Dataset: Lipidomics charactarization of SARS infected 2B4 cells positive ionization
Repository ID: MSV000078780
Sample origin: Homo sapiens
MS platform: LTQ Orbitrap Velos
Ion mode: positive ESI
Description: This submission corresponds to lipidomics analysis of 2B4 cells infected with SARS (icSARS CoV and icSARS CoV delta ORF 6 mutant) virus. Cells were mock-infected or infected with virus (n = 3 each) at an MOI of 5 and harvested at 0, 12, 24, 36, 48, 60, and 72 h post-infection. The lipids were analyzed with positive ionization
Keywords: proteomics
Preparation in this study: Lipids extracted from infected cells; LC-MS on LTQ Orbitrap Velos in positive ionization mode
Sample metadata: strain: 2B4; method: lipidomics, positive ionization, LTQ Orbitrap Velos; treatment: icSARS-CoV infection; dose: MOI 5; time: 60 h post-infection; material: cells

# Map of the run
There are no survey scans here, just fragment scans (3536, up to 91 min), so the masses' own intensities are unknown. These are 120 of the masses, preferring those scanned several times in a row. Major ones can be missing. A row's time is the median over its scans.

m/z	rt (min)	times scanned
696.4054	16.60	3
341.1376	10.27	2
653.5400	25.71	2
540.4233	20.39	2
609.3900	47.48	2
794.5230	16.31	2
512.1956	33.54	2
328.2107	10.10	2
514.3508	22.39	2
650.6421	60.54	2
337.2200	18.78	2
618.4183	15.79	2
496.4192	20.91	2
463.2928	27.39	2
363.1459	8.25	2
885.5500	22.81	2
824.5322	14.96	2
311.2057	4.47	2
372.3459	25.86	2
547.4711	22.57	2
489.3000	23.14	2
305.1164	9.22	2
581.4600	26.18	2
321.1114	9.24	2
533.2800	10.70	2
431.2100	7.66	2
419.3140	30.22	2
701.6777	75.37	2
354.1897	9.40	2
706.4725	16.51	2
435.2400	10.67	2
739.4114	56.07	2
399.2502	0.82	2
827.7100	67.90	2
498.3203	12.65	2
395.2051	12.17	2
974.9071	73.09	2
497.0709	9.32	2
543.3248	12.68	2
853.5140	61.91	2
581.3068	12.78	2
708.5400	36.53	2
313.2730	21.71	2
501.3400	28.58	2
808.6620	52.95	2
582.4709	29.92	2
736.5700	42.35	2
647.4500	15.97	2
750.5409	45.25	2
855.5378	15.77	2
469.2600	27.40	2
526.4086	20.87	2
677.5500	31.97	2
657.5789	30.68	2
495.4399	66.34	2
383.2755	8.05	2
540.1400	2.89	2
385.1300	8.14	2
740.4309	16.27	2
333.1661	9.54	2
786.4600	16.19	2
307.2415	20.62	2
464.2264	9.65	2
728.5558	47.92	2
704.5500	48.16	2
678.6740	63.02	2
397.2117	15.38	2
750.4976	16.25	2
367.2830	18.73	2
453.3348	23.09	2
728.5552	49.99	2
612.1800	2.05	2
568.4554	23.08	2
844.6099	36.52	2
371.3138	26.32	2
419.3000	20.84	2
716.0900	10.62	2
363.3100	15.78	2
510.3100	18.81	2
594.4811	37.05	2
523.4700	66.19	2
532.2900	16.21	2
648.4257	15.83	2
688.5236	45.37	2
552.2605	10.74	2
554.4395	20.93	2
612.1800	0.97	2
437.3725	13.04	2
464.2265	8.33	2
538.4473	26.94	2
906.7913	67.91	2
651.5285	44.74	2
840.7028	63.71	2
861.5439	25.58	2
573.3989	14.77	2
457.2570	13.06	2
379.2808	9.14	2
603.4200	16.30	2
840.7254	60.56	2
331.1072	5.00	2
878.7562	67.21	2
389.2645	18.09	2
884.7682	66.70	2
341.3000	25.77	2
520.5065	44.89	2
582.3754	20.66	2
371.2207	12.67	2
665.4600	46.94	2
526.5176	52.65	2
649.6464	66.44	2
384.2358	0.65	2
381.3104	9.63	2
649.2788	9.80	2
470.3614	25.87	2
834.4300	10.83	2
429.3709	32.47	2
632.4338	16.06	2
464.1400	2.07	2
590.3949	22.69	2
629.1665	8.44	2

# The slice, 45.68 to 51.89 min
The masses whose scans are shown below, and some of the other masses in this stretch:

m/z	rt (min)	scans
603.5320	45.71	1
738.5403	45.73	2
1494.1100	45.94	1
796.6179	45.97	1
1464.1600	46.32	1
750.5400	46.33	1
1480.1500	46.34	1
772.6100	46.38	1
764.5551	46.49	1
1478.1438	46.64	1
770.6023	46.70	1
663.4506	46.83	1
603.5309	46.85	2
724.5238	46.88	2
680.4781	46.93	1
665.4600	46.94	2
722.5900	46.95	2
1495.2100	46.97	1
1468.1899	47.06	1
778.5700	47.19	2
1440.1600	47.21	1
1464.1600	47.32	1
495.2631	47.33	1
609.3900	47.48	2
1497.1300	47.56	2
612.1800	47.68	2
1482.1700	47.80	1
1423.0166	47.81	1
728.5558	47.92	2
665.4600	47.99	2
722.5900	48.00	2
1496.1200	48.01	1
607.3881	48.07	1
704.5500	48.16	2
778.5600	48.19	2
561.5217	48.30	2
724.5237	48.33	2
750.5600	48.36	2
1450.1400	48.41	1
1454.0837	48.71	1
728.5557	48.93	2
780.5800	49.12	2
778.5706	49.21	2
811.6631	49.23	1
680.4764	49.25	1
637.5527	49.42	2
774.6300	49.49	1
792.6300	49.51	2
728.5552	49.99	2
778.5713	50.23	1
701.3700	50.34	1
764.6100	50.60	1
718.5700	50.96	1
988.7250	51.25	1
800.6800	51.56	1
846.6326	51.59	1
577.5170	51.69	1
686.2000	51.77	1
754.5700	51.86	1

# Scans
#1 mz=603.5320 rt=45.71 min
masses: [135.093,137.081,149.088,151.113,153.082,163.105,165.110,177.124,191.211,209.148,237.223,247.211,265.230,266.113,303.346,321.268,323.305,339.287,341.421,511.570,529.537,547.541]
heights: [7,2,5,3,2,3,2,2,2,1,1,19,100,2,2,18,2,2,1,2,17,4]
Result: Best ion formula, uncertain: C39H71O4+. Much of the strong signal is not assigned to this ion.

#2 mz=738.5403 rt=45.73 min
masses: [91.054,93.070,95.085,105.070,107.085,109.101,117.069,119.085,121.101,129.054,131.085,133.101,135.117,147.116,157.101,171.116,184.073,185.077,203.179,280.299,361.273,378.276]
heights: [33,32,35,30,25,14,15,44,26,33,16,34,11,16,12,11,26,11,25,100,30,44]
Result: The ion is C42H77NO7P+. Class: Glycerophospholipids.
Peak assignments:
91.054 = C7H7+
93.070 = C7H9+
95.085 = C7H11+
105.070 = C8H9+
107.085 = C8H11+
109.101 = C8H13+
117.069 = C9H9+
119.085 = C9H11+
121.101 = C9H13+
129.054 = C6H9O3+
131.085 = C10H11+
133.101 = C10H13+
135.117 = C10H15+
147.116 = C11H15+
157.101 = C12H13+
171.116 = C13H15+
184.073 = C5H15NO4P+
203.179 = C15H23+
280.299 = C19H38N+
361.273 = C23H37O3+
378.276 = C19H41NO4P+

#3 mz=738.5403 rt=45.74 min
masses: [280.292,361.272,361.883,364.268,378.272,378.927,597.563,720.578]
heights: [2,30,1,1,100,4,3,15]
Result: Best ion formula, uncertain: C42H77NO7P+. Much of the strong signal is not assigned to this ion.

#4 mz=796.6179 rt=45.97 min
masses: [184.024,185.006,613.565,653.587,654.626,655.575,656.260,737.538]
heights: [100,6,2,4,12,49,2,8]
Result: Best ion formula, uncertain: C46H87NO7P+. This scan alone may not settle the call.

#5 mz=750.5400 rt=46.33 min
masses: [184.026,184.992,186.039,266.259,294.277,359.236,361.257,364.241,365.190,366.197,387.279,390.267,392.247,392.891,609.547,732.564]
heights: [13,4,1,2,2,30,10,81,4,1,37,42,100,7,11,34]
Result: Best ion formula, uncertain: C43H77NO7P+. Class: Glycerophospholipids. This scan alone may not settle the call.
Peak assignments:
359.236 = C26H31O+
609.547 = C41H71NO2+•

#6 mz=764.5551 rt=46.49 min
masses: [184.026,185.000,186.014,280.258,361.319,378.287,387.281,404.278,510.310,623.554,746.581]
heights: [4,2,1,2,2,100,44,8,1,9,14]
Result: The ion is C44H79NO7P+. Class: Glycerophospholipids. This scan alone may not settle the call.
Peak assignments:
404.278 = C24H38NO4+

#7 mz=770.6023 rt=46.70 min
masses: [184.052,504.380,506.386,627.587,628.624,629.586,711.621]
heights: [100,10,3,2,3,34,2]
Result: Tentatively the lipid PC O-36:3 (C44H85NO7P, [M]+).
Peak assignments:
504.380 = C27H55NO5P+
629.586 = C42H77O3+

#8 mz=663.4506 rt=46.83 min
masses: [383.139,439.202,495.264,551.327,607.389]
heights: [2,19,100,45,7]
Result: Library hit: Tris(2,4-di-tert-butylphenyl)phosphate; C42H63O4P; [M+H]+; CC(C)(C)c1cc(C(C)(C)C)ccc1OP(=O)(Oc1ccc(C(C)(C)C)cc1C(C)(C)C)Oc1ccc(C(C)(C)C)cc1C(C)(C)C. Class: Organic phosphoric acids and derivatives.
Peak assignments:
383.139 = C22H24O4P+
439.202 = C26H32O4P+
495.264 = C30H40O4P+
551.327 = C34H48O4P+
607.389 = C38H56O4P+

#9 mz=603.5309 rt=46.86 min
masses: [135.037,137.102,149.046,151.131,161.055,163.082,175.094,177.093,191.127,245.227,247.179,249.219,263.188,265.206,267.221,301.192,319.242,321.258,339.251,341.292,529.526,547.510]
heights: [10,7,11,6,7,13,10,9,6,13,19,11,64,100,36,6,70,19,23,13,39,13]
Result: Best ion formula, uncertain: C39H71O4+. This scan alone may not settle the call.

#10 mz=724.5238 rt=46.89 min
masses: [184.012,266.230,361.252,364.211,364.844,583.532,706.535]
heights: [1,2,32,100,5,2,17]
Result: The ion is C41H75NO7P+. This scan alone may not settle the call.

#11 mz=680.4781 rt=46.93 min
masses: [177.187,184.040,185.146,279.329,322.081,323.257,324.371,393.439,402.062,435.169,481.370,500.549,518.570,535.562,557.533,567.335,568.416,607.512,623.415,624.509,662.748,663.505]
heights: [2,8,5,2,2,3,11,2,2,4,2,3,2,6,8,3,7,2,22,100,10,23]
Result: Best ion formula, uncertain: C42H67NO4P+. This ion alone may not settle the call. Much of the strong signal is not assigned to this ion.

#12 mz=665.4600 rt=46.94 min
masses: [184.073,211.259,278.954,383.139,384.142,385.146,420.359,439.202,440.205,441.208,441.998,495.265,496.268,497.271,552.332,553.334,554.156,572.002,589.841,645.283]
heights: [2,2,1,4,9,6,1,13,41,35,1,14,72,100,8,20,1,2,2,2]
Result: Best ion formula, uncertain: C42H64O4P+. The selected precursor is its M+2 isotope peak.

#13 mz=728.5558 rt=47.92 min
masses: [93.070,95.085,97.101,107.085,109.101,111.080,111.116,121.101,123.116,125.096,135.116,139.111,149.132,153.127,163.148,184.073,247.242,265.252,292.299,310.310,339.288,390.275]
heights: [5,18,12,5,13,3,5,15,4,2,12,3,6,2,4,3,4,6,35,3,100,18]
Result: Likely formula C41H78NO7P ([M+H]+, ion C41H79NO7P+). Class: Glycerophospholipids.
Peak assignments:
93.070 = C7H9+
95.085 = C7H11+
97.101 = C7H13+
107.085 = C8H11+
109.101 = C8H13+
111.116 = C8H15+
121.101 = C9H13+
123.116 = C9H15+
135.116 = C10H15+
149.132 = C11H17+
265.252 = C18H33O+
292.299 = C20H38N+
339.288 = C21H39O3+
390.275 = C20H41NO4P+

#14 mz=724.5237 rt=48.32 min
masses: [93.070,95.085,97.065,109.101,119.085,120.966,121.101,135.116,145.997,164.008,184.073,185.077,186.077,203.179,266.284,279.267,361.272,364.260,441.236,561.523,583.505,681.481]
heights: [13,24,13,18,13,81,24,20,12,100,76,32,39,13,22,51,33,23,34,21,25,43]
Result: The ion is C39H76NNaO7P+. Class: Glycerophospholipids.
Peak assignments:
93.070 = C7H9+
95.085 = C7H11+
97.065 = C6H9O+
109.101 = C8H13+
119.085 = C9H11+
121.101 = C9H13+
135.116 = C10H15+
145.997 = C2H6NNaO3P+
164.008 = C2H8NNaO4P+
203.179 = C15H23+
266.284 = C18H36N+
279.267 = C19H35O+
441.236 = C21H39NaO6P+
583.505 = C37H68NaO3+
681.481 = C37H71NaO7P+

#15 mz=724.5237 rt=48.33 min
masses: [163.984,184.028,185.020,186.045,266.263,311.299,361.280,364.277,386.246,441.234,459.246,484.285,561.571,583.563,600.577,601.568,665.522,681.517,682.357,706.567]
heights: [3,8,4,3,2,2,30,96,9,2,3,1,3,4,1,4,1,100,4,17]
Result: Likely formula C41H74NO7P ([M+H]+, ion C41H75NO7P+). Class: Glycerophospholipids. This scan alone may not settle the call.
Peak assignments:
185.020 = C4H10O6P+
681.517 = C40H74O6P+

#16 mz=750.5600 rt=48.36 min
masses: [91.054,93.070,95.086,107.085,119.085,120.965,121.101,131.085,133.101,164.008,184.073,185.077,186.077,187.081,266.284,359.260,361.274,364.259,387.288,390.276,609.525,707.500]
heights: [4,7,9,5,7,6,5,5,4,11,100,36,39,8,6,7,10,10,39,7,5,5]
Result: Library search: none. No formula scored well. Low-mass fragments fit 119.085 C9H11+, 107.085 C8H11+, 95.086 C7H11+, 93.070 C7H9+.

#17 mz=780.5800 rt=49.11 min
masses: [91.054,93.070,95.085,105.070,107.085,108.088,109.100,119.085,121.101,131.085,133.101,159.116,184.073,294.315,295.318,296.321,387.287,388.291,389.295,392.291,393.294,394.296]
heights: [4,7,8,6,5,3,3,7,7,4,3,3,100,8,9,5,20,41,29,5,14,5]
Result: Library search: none. No formula scored well. Low-mass fragments fit 121.101 C9H13+, 119.085 C9H11+, 107.085 C8H11+, 105.070 C8H9+, 95.085 C7H11+, 93.070 C7H9+.

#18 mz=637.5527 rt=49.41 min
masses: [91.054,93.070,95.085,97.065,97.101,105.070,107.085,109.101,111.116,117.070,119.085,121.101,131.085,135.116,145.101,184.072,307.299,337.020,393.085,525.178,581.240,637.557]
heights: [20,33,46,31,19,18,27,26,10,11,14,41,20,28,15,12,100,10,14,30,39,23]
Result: Best ion formula, uncertain: C43H73O3+.
Peak assignments:
91.054 = C7H7+
93.070 = C7H9+
95.085 = C7H11+
97.065 = C6H9O+
97.101 = C7H13+
105.070 = C8H9+
107.085 = C8H11+
109.101 = C8H13+
111.116 = C8H15+
117.070 = C9H9+
119.085 = C9H11+
121.101 = C9H13+
131.085 = C10H11+
135.116 = C10H15+
145.101 = C11H13+
307.299 = C21H39O+
637.557 = precursor

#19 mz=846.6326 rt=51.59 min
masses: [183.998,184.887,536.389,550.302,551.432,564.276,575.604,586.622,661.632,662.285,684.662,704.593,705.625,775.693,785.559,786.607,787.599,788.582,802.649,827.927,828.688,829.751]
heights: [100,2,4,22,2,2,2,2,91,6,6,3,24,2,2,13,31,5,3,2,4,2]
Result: Best ion formula, uncertain: C48H90NNaO7P+. This ion alone may not settle the call.
Peak assignments:
183.998 = CH8NNaO6P+
550.302 = C28H48NaO7P+•

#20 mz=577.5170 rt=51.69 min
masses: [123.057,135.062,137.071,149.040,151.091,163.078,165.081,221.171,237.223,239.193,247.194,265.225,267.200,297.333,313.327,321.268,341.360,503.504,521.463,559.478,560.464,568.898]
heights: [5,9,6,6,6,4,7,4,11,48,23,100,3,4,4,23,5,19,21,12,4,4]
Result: The ion is C37H69O4+. This scan alone may not settle the call. Much of the strong signal is not assigned to this ion.

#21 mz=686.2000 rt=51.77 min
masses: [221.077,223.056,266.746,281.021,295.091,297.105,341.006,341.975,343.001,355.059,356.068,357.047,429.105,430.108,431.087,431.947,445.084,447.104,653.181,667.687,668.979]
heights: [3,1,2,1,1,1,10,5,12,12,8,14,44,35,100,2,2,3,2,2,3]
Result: Likely siloxane background ion. This scan alone may not settle the call.

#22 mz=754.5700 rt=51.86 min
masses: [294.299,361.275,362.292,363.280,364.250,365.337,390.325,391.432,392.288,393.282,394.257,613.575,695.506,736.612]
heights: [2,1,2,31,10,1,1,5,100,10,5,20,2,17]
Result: The ion is C43H81NO7P+. Much of the strong signal is not assigned to this ion.

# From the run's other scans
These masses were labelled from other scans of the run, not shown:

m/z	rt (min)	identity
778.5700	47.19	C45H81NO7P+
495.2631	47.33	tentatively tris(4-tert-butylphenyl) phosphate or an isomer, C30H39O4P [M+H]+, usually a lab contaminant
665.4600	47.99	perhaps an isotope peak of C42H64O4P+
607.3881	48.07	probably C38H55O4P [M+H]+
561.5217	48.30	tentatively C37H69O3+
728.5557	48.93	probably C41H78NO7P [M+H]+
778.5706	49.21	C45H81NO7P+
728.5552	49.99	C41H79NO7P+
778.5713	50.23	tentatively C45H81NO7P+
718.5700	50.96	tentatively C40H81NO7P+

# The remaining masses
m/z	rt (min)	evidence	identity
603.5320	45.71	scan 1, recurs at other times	tentatively C39H71O4+ (the spectrum may be mixed) (perhaps background, or a peak's tail)
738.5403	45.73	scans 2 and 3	C42H77NO7P+
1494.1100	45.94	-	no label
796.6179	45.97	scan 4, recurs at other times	tentatively C46H87NO7P+ (perhaps background, or a peak's tail)
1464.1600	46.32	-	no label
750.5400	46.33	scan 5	tentatively C43H77NO7P+
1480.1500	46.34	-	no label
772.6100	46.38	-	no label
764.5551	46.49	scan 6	probably C44H79NO7P+
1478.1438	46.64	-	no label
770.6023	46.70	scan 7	tentatively PC O-36:3, C44H85NO7P [M]+
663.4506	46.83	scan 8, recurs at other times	putatively Tris(2,4-di-tert-butylphenyl)phosphate, C42H63O4P [M+H]+, usually a lab contaminant (perhaps background, or a peak's tail)
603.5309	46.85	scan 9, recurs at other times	tentatively C39H71O4+ (perhaps background, or a peak's tail)
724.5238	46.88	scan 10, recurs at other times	probably C41H75NO7P+ (perhaps background, or a peak's tail)
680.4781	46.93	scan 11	tentatively C42H67NO4P+ (the spectrum may be mixed)
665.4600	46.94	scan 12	perhaps an isotope peak of C42H64O4P+
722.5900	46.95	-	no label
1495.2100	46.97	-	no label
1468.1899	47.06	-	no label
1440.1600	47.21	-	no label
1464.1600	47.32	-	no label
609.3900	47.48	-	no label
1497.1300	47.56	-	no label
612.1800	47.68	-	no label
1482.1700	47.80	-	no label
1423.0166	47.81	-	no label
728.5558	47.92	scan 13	probably C41H78NO7P [M+H]+
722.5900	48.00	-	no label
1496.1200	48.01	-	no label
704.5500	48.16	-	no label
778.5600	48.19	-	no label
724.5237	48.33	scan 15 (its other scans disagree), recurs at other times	probably C41H74NO7P [M+H]+ (perhaps background, or a peak's tail)
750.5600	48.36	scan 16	no label
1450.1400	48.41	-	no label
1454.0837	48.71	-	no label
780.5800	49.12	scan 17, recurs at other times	no label (perhaps background, or a peak's tail)
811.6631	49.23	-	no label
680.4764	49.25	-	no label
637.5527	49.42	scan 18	tentatively C43H73O3+
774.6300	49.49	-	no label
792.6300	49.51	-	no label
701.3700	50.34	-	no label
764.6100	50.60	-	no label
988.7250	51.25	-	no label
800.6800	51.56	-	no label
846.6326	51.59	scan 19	tentatively C48H90NNaO7P+
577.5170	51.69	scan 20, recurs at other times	probably C37H69O4+ (the spectrum may be mixed) (perhaps background, or a peak's tail)
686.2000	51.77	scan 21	probably a siloxane background ion
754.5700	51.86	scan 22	probably C43H81NO7P+ (the spectrum may be mixed)